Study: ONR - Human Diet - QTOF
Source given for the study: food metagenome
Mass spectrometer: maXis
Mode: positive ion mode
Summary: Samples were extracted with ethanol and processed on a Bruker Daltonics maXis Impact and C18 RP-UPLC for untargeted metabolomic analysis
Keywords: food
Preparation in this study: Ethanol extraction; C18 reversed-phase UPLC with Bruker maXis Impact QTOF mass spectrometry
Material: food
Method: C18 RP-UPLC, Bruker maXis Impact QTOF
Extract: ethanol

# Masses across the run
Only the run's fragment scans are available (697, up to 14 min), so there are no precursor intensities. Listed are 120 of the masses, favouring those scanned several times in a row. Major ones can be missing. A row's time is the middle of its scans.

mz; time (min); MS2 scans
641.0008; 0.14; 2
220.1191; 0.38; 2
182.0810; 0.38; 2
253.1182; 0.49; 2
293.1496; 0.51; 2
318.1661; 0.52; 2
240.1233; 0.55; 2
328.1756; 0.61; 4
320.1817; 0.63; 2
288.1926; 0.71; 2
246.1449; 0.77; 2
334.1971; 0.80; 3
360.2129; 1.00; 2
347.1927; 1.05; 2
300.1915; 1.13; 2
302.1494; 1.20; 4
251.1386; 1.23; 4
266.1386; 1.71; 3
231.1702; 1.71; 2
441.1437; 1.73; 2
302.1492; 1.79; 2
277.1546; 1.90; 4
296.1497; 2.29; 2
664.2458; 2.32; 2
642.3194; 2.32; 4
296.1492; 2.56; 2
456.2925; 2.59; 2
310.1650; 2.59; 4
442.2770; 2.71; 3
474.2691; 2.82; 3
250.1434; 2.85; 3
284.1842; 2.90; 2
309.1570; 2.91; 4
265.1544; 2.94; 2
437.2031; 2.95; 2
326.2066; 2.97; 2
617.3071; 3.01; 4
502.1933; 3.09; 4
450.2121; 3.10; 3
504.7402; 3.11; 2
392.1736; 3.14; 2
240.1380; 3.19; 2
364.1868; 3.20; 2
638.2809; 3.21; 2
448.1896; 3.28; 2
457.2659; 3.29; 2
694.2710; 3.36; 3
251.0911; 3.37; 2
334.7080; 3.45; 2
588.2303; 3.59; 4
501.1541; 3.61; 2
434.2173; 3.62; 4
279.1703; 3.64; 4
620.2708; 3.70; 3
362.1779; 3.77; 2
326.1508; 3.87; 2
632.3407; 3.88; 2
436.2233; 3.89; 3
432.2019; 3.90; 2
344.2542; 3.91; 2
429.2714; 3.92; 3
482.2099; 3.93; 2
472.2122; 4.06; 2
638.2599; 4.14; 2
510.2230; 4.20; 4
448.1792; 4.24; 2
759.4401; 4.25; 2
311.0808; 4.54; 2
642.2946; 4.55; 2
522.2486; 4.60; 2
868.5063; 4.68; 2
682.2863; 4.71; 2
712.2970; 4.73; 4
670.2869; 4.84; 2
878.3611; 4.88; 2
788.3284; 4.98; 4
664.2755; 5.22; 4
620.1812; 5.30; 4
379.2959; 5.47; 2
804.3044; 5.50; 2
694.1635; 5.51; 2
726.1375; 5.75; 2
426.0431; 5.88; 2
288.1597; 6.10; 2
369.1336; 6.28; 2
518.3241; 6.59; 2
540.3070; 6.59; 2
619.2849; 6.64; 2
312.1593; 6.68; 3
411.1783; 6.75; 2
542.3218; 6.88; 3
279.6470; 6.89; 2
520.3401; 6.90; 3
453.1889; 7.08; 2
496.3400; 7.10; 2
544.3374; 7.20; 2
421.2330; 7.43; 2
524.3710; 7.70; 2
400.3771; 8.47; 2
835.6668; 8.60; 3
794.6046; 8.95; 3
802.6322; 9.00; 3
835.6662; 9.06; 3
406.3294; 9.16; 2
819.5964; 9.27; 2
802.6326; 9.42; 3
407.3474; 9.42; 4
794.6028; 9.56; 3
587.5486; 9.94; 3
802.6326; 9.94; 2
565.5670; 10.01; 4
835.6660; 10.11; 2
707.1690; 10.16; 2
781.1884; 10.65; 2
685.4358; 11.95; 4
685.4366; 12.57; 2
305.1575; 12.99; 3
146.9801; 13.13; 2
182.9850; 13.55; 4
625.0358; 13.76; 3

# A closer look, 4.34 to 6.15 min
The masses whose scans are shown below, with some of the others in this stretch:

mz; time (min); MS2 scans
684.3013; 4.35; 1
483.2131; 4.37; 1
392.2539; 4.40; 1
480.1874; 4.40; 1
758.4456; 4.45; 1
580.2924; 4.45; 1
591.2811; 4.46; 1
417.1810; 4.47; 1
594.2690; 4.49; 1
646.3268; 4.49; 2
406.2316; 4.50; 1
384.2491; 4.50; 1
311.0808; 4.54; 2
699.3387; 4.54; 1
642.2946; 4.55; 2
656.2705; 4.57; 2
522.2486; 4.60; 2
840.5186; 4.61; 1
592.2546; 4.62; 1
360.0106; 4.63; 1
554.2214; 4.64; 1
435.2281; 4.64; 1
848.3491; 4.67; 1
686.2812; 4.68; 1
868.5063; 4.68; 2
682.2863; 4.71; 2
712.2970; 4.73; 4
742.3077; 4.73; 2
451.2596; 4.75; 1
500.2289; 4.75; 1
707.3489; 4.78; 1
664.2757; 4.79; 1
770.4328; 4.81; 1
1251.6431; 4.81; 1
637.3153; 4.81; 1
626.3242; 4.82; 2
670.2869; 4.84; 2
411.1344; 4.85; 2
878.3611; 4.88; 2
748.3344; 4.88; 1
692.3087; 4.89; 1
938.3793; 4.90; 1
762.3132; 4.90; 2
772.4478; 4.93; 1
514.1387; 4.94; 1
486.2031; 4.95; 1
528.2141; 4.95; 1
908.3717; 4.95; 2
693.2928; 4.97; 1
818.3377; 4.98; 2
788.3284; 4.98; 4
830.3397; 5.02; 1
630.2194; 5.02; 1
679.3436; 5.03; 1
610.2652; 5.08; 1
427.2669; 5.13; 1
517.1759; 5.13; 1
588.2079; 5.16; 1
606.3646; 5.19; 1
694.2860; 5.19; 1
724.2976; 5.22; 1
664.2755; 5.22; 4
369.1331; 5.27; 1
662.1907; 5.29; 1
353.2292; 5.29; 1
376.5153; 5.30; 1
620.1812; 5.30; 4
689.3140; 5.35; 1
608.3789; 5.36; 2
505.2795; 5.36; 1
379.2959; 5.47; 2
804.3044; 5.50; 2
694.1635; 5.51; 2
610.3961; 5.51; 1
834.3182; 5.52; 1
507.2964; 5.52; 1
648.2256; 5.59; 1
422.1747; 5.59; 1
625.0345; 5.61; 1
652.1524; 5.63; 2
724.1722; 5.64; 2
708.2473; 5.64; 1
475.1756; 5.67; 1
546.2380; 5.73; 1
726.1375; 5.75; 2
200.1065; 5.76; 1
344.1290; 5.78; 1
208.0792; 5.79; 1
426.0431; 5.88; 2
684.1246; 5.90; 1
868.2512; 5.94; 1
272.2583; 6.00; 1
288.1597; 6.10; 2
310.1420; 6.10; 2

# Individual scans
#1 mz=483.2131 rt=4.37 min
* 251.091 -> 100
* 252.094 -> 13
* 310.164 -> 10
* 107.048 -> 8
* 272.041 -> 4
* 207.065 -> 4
Ion C26H31N2O7+, likely [M+H]+ of C26H30N2O7; structure open. (p = 0.70).
Annotated peaks: 107.048 C7H7O+; 207.065 C11H11O4+; 251.091 C13H15O5+; 310.164 C16H24NO5+ loss of C10H7NO2
Structure candidates for C26H30N2O7 [M+H]+, most likely first: CCOC(=O)C(Cc1c[nH]c2ccccc12)NC(=O)CC1(c2oc(C)cc(=O)c2O)CCOCC1 (in silico) (15%); none of these (85%)

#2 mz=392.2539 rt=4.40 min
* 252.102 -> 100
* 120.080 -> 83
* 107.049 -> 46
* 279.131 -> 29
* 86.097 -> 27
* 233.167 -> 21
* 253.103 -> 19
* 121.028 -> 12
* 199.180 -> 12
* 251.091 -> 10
Ion C21H34N3O4+, likely [M+H]+ of C21H33N3O4; structure open. (p = 0.85).
Annotated peaks: 86.097 C5H12N+; 107.049 C7H7O+; 120.080 C8H10N+; 121.028 C7H5O2+; 199.180 C11H23N2O+ loss of C10H11NO3

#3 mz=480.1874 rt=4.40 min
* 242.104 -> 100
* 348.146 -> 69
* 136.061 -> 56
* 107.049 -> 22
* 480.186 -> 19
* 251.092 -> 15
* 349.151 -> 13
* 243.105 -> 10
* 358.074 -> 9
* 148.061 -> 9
Neutral losses: C5H8O4 to 348.146. No confident formula. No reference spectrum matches.

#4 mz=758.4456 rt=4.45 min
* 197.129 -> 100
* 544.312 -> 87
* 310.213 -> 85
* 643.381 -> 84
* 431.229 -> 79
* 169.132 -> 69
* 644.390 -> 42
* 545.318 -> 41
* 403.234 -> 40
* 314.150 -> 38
Ion C38H60N7O9+, likely [M+H]+ of C38H59N7O9; structure open. (p = 0.99). Class: Polypeptides.
Annotated peaks: 169.132 C9H17N2O+; 197.129 C10H17N2O2+; 314.150 C17H20N3O3+; 544.312 C28H42N5O6+
Structure candidates for C38H59N7O9 [M+H]+, most likely first: CC(C)CC(NC(=O)C(NC(=O)C1CCCN1C(=O)C(CO)NC(=O)C(N)Cc1ccccc1)C(C)C)C(=O)NC(C(=O)N1CCCC1C(=O)O)C(C)C (in silico) (13%); CCC(C)C(NC(=O)C(NC(=O)C1CCCN1C(=O)C(CO)NC(=O)C(N)Cc1ccccc1)C(C)C)C(=O)NC(C(=O)N1CCCC1C(=O)O)C(C)C (in silico) (4%); none of these (83%)

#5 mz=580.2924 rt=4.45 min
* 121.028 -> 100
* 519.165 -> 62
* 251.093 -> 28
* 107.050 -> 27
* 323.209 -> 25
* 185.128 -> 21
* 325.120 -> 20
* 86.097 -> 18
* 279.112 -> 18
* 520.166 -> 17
Small ions: 107.050 C7H7O+, 86.097 C5H12N+. No confident formula. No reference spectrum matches.

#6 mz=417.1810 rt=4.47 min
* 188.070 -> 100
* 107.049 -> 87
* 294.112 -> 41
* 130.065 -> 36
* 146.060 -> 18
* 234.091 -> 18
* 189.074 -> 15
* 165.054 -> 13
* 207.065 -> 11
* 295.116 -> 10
Ion C25H25N2O4+, likely [M+H]+ of C25H24N2O4; structure open. (p = 0.98).
Annotated peaks: 107.049 C7H7O+; 130.065 C9H8N+; 146.060 C9H8NO+; 165.054 C9H9O3+; 188.070 C11H10NO2+; 207.065 C11H11O4+; 234.091 C16H12NO+ loss of C9H13NO3; 294.112 C18H16NO3+ loss of C7H9NO

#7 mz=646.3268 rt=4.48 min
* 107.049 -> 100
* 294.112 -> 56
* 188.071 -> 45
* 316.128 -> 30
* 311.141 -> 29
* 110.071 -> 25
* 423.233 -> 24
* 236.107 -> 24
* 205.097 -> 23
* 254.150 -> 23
Small ions: 110.071 C5H8N3+. No confident formula. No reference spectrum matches.

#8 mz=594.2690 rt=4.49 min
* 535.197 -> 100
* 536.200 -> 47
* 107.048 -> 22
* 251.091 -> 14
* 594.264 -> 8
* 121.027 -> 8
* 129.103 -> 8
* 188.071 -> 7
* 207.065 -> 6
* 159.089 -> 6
Small ions: 129.103 C6H13N2O+. No confident formula. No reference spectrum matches.

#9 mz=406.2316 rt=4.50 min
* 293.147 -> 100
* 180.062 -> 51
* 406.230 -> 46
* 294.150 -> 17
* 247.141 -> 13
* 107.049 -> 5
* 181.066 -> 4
Ion C19H33N3NaO5+, likely [M+Na]+ of C19H33N3O5; structure open. (p = 0.97).
Annotated peaks: 107.049 C7H7O+; 180.062 C7H11NNaO3+; 247.141 C12H20N2NaO2+ loss of C7H13NO3; 293.147 C13H22N2NaO4+ loss of C6H11NO; 406.230 C19H33N3NaO5+ (precursor)

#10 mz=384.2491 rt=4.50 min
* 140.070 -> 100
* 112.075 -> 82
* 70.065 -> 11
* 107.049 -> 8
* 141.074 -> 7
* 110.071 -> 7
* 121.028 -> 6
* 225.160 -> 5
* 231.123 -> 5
Comes out with scan 9, and the two masses fit one molecule, C19H33N3O5, as [M+Na]+ there and [M+H]+ here. So this ion is probably C19H34N3O5+.
Annotated peaks: 70.065 C4H8N+; 107.049 C7H7O+; 110.071 C5H8N3+; 112.075 C6H10NO+; 121.028 C7H5O2+; 140.070 C7H10NO2+; 225.160 C12H21N2O2+ loss of C7H13NO3; 231.123 C11H19O5+ loss of C8H15N3

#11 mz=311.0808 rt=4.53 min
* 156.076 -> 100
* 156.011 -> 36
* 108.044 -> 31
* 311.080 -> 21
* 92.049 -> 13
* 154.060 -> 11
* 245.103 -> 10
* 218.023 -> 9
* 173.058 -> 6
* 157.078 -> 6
Likely Sulfadimethoxine, COc1cc(NS(=O)(=O)c2ccc(N)cc2)nc(OC)n1 (C12H14N4O4S, [M+H]+). (p = 0.79). Class: Benzene and substituted derivatives.
Annotated peaks: 92.049 C6H6N+ from *c1ccc(N)cc1; 108.044 C6H6NO+; 154.060 C6H8N3O2+ from *Nc1cc(OC)nc(OC)n1; 156.011 C6H6NO2S+ from *S(=O)(=O)c1ccc(N)cc1; 156.076 C6H10N3O2+ from *Nc1cc(OC)nc(OC)n1; 218.023 C6H8N3O4S+ from *S(=O)(=O)Nc1cc(OC)nc(OC)n1; 245.103 C12H13N4O2+ loss of H2O2S; 311.080 C12H15N4O4S+ (precursor)
Structure candidates for C12H14N4O4S [M+H]+, most likely first: Sulfadimethoxine, COc1cc(NS(=O)(=O)c2ccc(N)cc2)nc(OC)n1 (79%); sulphamoprine, COc1cc(OC)nc(NS(=O)(=O)c2ccc(N)cc2)n1 (9%); Sulfadoxine, COc1ncnc(NS(=O)(=O)c2ccc(N)cc2)c1OC (5%); none of these (7%)

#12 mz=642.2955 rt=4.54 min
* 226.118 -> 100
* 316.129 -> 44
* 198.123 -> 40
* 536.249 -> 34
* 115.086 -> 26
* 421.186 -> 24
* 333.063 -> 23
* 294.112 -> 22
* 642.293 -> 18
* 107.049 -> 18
Small ions: 115.086 C5H11N2O+. No confident formula. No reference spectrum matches.

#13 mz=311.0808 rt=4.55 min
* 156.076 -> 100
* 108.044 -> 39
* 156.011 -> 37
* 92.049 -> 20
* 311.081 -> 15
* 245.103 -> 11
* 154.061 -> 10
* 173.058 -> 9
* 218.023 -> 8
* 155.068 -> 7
Likely Sulfadimethoxine, COc1cc(NS(=O)(=O)c2ccc(N)cc2)nc(OC)n1 (C12H14N4O4S, [M+H]+). (p = 0.79). Class: Benzene and substituted derivatives.
Annotated peaks: 92.049 C6H6N+ from *c1ccc(N)cc1; 108.044 C6H6NO+; 154.061 C6H8N3O2+ from *Nc1cc(OC)nc(OC)n1; 156.011 C6H6NO2S+ from *S(=O)(=O)c1ccc(N)cc1; 156.076 C6H10N3O2+ from *Nc1cc(OC)nc(OC)n1; 218.023 C6H8N3O4S+ from *S(=O)(=O)Nc1cc(OC)nc(OC)n1; 245.103 C12H13N4O2+ loss of H2O2S; 311.081 C12H15N4O4S+ (precursor)
Structure candidates for C12H14N4O4S [M+H]+, most likely first: Sulfadimethoxine, COc1cc(NS(=O)(=O)c2ccc(N)cc2)nc(OC)n1 (79%); sulphamoprine, COc1cc(OC)nc(NS(=O)(=O)c2ccc(N)cc2)n1 (9%); Sulfadoxine, COc1ncnc(NS(=O)(=O)c2ccc(N)cc2)c1OC (5%); none of these (7%)

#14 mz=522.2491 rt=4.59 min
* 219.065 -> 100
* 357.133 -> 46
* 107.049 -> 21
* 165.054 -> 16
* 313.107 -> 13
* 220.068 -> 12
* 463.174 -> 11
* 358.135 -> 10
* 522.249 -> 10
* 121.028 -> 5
Neutral losses: C3H9N to 463.174. Small ions: 107.049 C7H7O+. No confident formula. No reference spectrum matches.

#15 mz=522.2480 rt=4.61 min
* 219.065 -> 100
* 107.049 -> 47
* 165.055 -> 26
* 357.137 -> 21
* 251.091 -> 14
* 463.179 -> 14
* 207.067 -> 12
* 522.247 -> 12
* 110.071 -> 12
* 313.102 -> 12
Small ions: 110.071 C5H8N3+. No confident formula. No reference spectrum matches.

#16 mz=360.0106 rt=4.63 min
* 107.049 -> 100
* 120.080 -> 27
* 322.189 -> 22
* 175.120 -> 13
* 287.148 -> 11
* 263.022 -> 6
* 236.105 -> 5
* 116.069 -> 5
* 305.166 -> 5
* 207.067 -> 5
Small ions: 120.080 C8H10N+, 107.049 C7H7O+. No confident formula. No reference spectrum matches.

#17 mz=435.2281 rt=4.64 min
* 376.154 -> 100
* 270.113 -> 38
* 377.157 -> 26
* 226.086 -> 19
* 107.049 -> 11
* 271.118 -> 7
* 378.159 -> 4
Neutral losses: C3H9N to 376.154. Small ions: 107.049 C7H7O+. No confident formula. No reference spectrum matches.

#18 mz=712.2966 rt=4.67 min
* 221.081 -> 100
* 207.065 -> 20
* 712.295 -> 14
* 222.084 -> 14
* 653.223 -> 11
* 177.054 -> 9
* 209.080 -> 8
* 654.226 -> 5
Best ion formula, uncertain: C37H46NO13+. (p = 0.59).
Annotated peaks: 177.054 C10H9O3+; 207.065 C11H11O4+; 209.080 C11H13O4+; 221.081 C12H13O4+; 653.223 C34H37O13+ loss of C3H9N; 712.295 C37H46NO13+ (precursor)

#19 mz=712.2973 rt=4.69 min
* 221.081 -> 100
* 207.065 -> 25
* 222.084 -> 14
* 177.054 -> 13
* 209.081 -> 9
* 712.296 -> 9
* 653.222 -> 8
Best ion formula, uncertain: C37H46NO13+. (p = 0.59).
Annotated peaks: 177.054 C10H9O3+; 207.065 C11H11O4+; 209.081 C11H13O4+; 221.081 C12H13O4+; 653.222 C34H37O13+ loss of C3H9N; 712.296 C37H46NO13+ (precursor)

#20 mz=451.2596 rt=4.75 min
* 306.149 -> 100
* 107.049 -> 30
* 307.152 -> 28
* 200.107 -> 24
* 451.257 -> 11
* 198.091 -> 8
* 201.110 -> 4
Best ion formula, uncertain: C27H35N2O4+. (p = 0.70).
Annotated peaks: 107.049 C7H7O+; 198.091 C13H12NO+; 200.107 C13H14NO+; 306.149 C20H20NO2+ loss of C7H15NO2; 451.257 C27H35N2O4+ (precursor)

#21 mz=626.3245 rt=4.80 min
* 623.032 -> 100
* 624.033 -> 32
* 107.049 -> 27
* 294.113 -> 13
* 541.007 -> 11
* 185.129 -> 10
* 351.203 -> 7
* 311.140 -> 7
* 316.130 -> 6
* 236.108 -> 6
Small ions: 107.049 C7H7O+. No confident formula. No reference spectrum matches.

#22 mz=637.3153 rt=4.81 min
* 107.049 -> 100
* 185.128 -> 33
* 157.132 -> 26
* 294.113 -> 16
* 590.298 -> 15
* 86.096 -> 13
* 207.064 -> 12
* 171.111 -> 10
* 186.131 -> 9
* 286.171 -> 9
Small ions: 86.096 C5H12N+. No confident formula. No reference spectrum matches.

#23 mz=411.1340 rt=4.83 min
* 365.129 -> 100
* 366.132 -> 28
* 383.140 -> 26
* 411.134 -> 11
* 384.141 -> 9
Ion C15H17F2N8O4+; neutral C15H16F2N8O4, RDBE 11; structure open.
Annotated peaks: 365.129 C14H15F2N8O2+ loss of CH2O2; 383.140 C14H17F2N8O3+ loss of CO; 411.134 C15H17F2N8O4+ (precursor)

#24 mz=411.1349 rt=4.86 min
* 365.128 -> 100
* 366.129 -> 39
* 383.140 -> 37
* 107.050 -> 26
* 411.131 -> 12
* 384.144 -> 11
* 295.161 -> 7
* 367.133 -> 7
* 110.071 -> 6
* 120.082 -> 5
Neutral losses: CO to 383.140, CH2O2 to 365.128. Small ions: 107.050 C7H7O+. No confident formula. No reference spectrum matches.

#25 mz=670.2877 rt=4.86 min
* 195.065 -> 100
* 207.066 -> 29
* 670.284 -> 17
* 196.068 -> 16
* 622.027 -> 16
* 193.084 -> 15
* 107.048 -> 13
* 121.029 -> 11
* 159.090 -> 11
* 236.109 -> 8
Best ion formula, uncertain: C36H40N5O8+. (p = 0.55).
Annotated peaks: 107.048 C7H7O+; 121.029 C7H5O2+; 193.084 C9H11N3O2+•; 195.065 C10H11O4+; 670.284 C36H40N5O8+ (precursor)

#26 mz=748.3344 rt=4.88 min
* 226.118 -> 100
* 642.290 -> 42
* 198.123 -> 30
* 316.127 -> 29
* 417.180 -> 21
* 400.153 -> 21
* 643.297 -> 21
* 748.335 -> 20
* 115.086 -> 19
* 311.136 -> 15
Small ions: 115.086 C5H11N2O+. No confident formula. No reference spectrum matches.

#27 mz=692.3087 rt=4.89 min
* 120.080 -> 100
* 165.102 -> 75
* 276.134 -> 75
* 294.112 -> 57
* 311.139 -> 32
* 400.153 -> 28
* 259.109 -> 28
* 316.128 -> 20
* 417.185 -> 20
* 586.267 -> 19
Ion C39H42N5O7+, likely [M+H]+ of C39H41N5O7; structure open. (p = 0.93).
Annotated peaks: 120.080 C8H10N+; 165.102 C9H13N2O+; 259.109 C17H13N3+•; 276.134 C14H18N3O3+; 294.112 C18H16NO3+; 311.139 C18H19N2O3+; 316.128 C16H18N3O4+; 400.153 C25H22NO4+; 417.185 C30H25O2+

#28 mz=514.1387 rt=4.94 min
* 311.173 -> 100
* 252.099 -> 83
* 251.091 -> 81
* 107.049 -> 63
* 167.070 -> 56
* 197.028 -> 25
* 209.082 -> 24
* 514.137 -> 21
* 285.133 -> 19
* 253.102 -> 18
Formula candidates: C22H28NO11S+, score 0.73. Under C22H28NO11S+: assigned product ions: 285.133 C14H21O6+, 251.091 C13H15O5+, 209.082 C11H13O4+, 197.028 C5H9O8+, 167.070 C9H11O3+, 107.049 C7H7O+. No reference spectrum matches.

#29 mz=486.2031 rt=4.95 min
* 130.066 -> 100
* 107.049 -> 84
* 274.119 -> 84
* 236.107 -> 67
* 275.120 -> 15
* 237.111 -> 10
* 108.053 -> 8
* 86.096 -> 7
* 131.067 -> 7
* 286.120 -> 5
Small ions: 130.066 C9H8N+, 86.096 C5H12N+. No confident formula. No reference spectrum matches.

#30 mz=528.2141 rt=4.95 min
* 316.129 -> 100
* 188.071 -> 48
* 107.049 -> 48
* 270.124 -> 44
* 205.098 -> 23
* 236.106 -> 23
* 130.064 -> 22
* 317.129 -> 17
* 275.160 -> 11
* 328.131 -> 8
Ion C30H30N3O6+, likely [M+H]+ of C30H29N3O6; structure open. (p = 0.95).
Annotated peaks: 107.049 C7H7O+; 130.064 C9H8N+; 188.071 C11H10NO2+; 205.098 C11H13N2O2+; 236.106 C16H14NO+; 270.124 C15H16N3O2+; 316.129 C16H18N3O4+; 328.131 C22H18NO2+

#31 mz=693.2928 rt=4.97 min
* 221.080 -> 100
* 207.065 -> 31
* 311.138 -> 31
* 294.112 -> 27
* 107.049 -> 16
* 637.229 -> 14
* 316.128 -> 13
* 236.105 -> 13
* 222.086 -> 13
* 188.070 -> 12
Neutral losses: C4H8 to 637.229. Small ions: 107.049 C7H7O+. No confident formula. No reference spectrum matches.

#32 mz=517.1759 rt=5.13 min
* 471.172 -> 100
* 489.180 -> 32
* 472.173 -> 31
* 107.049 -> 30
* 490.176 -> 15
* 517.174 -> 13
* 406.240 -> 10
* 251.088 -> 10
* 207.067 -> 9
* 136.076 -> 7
Neutral losses: CO to 489.180. Small ions: 136.076 C8H10NO+. No confident formula. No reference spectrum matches.

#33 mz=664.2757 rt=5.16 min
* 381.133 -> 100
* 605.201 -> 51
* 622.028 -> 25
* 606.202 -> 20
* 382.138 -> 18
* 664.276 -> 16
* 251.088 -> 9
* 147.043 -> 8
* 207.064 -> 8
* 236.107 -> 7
Neutral losses: C3H9N to 605.201. No confident formula. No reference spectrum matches.

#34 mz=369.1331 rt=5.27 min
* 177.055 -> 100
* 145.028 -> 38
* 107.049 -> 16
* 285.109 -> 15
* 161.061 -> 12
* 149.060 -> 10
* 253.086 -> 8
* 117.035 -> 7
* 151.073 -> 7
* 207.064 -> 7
curcumin, COc1cc(C=CC(=O)CC(=O)C=Cc2ccc(O)c(OC)c2)ccc1O or a close isomer (C21H20O6, [M+H]+). (p = 0.95).
Annotated peaks: 107.049 C7H7O+; 145.028 C9H5O2+; 149.060 C9H9O2+; 177.055 C10H9O3+ loss of C11H12O3; 207.064 C11H11O4+ loss of C10H10O2; 253.086 C16H13O3+ loss of C5H8O3
Structure candidates for C21H20O6 [M+H]+, most likely first: curcumin, COc1cc(C=CC(=O)CC(=O)C=Cc2ccc(O)c(OC)c2)ccc1O (42%); none of these (58%)

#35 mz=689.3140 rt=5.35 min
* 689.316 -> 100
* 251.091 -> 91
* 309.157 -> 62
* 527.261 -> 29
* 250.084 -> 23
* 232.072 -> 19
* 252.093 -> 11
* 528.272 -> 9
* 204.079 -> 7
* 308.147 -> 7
Neutral losses: C6H10O5 to 527.261. No confident formula. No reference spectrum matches.

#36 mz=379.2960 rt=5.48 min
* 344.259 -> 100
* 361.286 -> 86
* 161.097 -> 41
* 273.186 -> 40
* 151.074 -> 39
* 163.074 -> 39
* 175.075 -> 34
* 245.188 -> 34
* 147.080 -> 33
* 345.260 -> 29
Ion C22H39N2O3+, likely [M+H]+ of C22H38N2O3; structure open. (p = 0.85).
Annotated peaks: 147.080 C10H11O+; 151.074 C9H11O2+; 161.097 C11H13O+; 163.074 C10H11O2+; 175.075 C11H11O2+; 344.259 C22H34NO2+ loss of H2O + NH3; 361.286 C22H37N2O2+ loss of H2O

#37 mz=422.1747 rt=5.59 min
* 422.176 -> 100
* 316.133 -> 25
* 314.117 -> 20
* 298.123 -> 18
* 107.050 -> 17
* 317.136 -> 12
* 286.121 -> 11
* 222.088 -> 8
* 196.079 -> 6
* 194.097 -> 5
Formula candidates: C20H28N3O5S+, score 0.35. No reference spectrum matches.

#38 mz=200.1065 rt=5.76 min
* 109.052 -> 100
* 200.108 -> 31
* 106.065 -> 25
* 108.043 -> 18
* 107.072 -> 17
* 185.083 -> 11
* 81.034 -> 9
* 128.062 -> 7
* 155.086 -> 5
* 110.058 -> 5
[M+H]+ of C13H13NO; a weak lead is 3-(4-methylanilino)phenol, Cc1ccc(Nc2cccc(O)c2)cc1 or something close to it. (p = 0.50). Class: Benzene and substituted derivatives.
Annotated peaks: 81.034 C5H5O+ loss of C8H9N; 106.065 C7H8N+ loss of C6H6O; 107.072 C7H9N+•; 109.052 C6H7NO+•; 155.086 C12H11+ loss of CH3NO; 185.083 C12H11NO+•; 200.108 C13H14NO+ (precursor)

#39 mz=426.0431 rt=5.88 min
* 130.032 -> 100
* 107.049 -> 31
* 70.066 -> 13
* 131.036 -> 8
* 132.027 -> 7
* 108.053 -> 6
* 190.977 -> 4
Small ions: 107.049 C7H7O+, 70.066 C4H8N+. No confident formula. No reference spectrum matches.

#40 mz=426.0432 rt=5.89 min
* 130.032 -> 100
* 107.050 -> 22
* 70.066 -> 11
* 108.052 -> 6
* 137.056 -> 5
Small ions: 107.050 C7H7O+. Formula candidates: C16H16N3O7S2+, score 0.29. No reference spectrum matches.

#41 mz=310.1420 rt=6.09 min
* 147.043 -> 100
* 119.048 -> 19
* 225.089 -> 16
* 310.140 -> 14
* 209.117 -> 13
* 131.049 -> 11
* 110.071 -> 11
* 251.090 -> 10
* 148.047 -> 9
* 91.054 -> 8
Likely Piperanine, O=C(C=CCCc1ccc2c(c1)OCO2)N1CCCCC1 (C17H21NO3, [M+Na]+). (p = 0.79). Class: Benzodioxoles. This ion alone may not settle the call.
Annotated peaks: 91.054 C7H7+ benzyl/tropylium; 119.048 C8H7O+ loss of C9H14NNaO2; 131.049 C9H7O+ loss of C8H14NNaO2; 147.043 C9H7O2+ loss of C8H14NNaO; 209.117 C12H17O3+ loss of C5H4NNa; 225.089 C13H14NaO2+ loss of C4H7NO; 310.140 C17H21NNaO3+ (precursor)

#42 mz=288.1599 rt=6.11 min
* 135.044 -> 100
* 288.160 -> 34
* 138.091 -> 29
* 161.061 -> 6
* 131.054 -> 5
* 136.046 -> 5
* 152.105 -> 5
Appears at about the same time as scan 41, and together they fit one molecule, C17H21NO3, as [M+Na]+ there and [M+H]+ here. Level 2: Piperanine | C17H21NO3 | [M+H]+ | O=C(C=CCCc1ccc2c(c1)OCO2)N1CCCCC1. (Organoheterocyclic compounds / Benzodioxoles).
Annotated peaks: 135.044 C8H7O2+ methylenedioxybenzyl or methoxybenzoyl; 138.091 C8H12NO+ from *C=CC(=O)N1CCCCC1; 288.160 C17H22NO3+ (precursor)

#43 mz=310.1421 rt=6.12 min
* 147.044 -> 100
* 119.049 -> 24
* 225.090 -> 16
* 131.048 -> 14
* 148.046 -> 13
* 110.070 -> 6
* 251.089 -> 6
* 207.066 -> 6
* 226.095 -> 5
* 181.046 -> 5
Likely Piperanine, O=C(C=CCCc1ccc2c(c1)OCO2)N1CCCCC1 (C17H21NO3, [M+Na]+). (p = 0.79). Class: Benzodioxoles. This ion alone may not settle the call.
Annotated peaks: 119.049 C8H7O+ loss of C9H14NNaO2; 131.048 C9H7O+ loss of C8H14NNaO2; 147.044 C9H7O2+ loss of C8H14NNaO; 225.090 C15H13O2+

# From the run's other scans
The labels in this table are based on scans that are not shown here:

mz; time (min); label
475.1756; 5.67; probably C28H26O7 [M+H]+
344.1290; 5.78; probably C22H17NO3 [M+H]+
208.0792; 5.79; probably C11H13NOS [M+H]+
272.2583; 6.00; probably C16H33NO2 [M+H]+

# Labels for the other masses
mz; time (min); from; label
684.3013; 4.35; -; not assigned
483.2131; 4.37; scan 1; probably C26H30N2O7 [M+H]+
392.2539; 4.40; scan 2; probably C21H33N3O4 [M+H]+
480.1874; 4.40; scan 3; not assigned
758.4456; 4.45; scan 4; probably C38H59N7O9 [M+H]+
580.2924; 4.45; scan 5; not assigned
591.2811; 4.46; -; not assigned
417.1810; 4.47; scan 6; probably C25H24N2O4 [M+H]+
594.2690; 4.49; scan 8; not assigned
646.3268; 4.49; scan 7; not assigned
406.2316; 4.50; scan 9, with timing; probably [M+Na]+ of the molecule that gives 384.2491 (C19H33N3O5)
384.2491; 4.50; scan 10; probably C19H33N3O5 [M+H]+
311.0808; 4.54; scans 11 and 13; likely Sulfadimethoxine, C12H14N4O4S [M+H]+, often an added standard
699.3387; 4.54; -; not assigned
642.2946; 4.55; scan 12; not assigned
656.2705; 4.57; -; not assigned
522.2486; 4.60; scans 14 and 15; not assigned
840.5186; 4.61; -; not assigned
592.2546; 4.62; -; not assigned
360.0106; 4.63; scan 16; not assigned
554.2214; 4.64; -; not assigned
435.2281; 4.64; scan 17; not assigned
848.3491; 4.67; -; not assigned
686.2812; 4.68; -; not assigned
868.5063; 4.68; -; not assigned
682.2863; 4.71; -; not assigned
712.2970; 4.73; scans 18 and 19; tentatively C37H46NO13+
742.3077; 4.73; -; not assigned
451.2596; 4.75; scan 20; tentatively C27H35N2O4+
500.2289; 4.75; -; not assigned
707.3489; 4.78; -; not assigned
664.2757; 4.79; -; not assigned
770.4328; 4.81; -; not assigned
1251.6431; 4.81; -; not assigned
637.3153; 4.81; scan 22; not assigned
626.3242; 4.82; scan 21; not assigned
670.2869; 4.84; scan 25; tentatively C36H40N5O8+
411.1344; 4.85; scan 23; C15H17F2N8O4+
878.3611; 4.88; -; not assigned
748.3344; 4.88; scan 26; not assigned
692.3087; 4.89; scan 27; probably C39H41N5O7 [M+H]+
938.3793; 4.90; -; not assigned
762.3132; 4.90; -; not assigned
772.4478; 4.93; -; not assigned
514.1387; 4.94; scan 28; not assigned
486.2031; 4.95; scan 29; not assigned
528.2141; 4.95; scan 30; probably C30H29N3O6 [M+H]+
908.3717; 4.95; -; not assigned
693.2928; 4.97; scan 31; not assigned
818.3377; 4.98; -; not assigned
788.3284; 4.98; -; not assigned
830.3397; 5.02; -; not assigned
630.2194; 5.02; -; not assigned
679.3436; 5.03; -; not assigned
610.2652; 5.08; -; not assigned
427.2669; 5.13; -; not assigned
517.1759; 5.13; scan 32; not assigned
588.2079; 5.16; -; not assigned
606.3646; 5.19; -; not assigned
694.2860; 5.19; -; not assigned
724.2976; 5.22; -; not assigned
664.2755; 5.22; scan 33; not assigned
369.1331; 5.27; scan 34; curcumin or an isomer, C21H20O6 [M+H]+
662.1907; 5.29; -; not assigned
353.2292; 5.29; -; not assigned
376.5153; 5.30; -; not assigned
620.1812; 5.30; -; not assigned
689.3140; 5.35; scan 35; not assigned
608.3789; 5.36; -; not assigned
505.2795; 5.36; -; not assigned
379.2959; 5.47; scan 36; probably C22H38N2O3 [M+H]+
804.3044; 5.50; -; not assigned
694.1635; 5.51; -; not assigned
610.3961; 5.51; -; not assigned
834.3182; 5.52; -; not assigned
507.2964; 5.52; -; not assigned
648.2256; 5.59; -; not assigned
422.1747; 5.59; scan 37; not assigned
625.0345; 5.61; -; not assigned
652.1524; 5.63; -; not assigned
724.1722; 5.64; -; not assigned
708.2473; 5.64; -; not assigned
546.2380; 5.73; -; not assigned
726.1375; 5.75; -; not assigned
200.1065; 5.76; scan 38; tentatively 3-(4-methylanilino)phenol or an isomer, C13H13NO [M+H]+
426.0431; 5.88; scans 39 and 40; not assigned
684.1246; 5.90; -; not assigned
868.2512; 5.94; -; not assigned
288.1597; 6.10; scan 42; putatively Piperanine, C17H21NO3 [M+H]+
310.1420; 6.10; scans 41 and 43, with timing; probably [M+Na]+ of the molecule that gives 288.1597 (putatively Piperanine)

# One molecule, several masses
- At 4.50 min, 2 masses probably come from one molecule, C19H33N3O5: 384.2491 [M+H]+ and 406.2316 [M+Na]+.
- At 6.10 min, 2 masses probably come from one molecule, putatively Piperanine (C17H21NO3): 288.1597 [M+H]+ and 310.1420 [M+Na]+.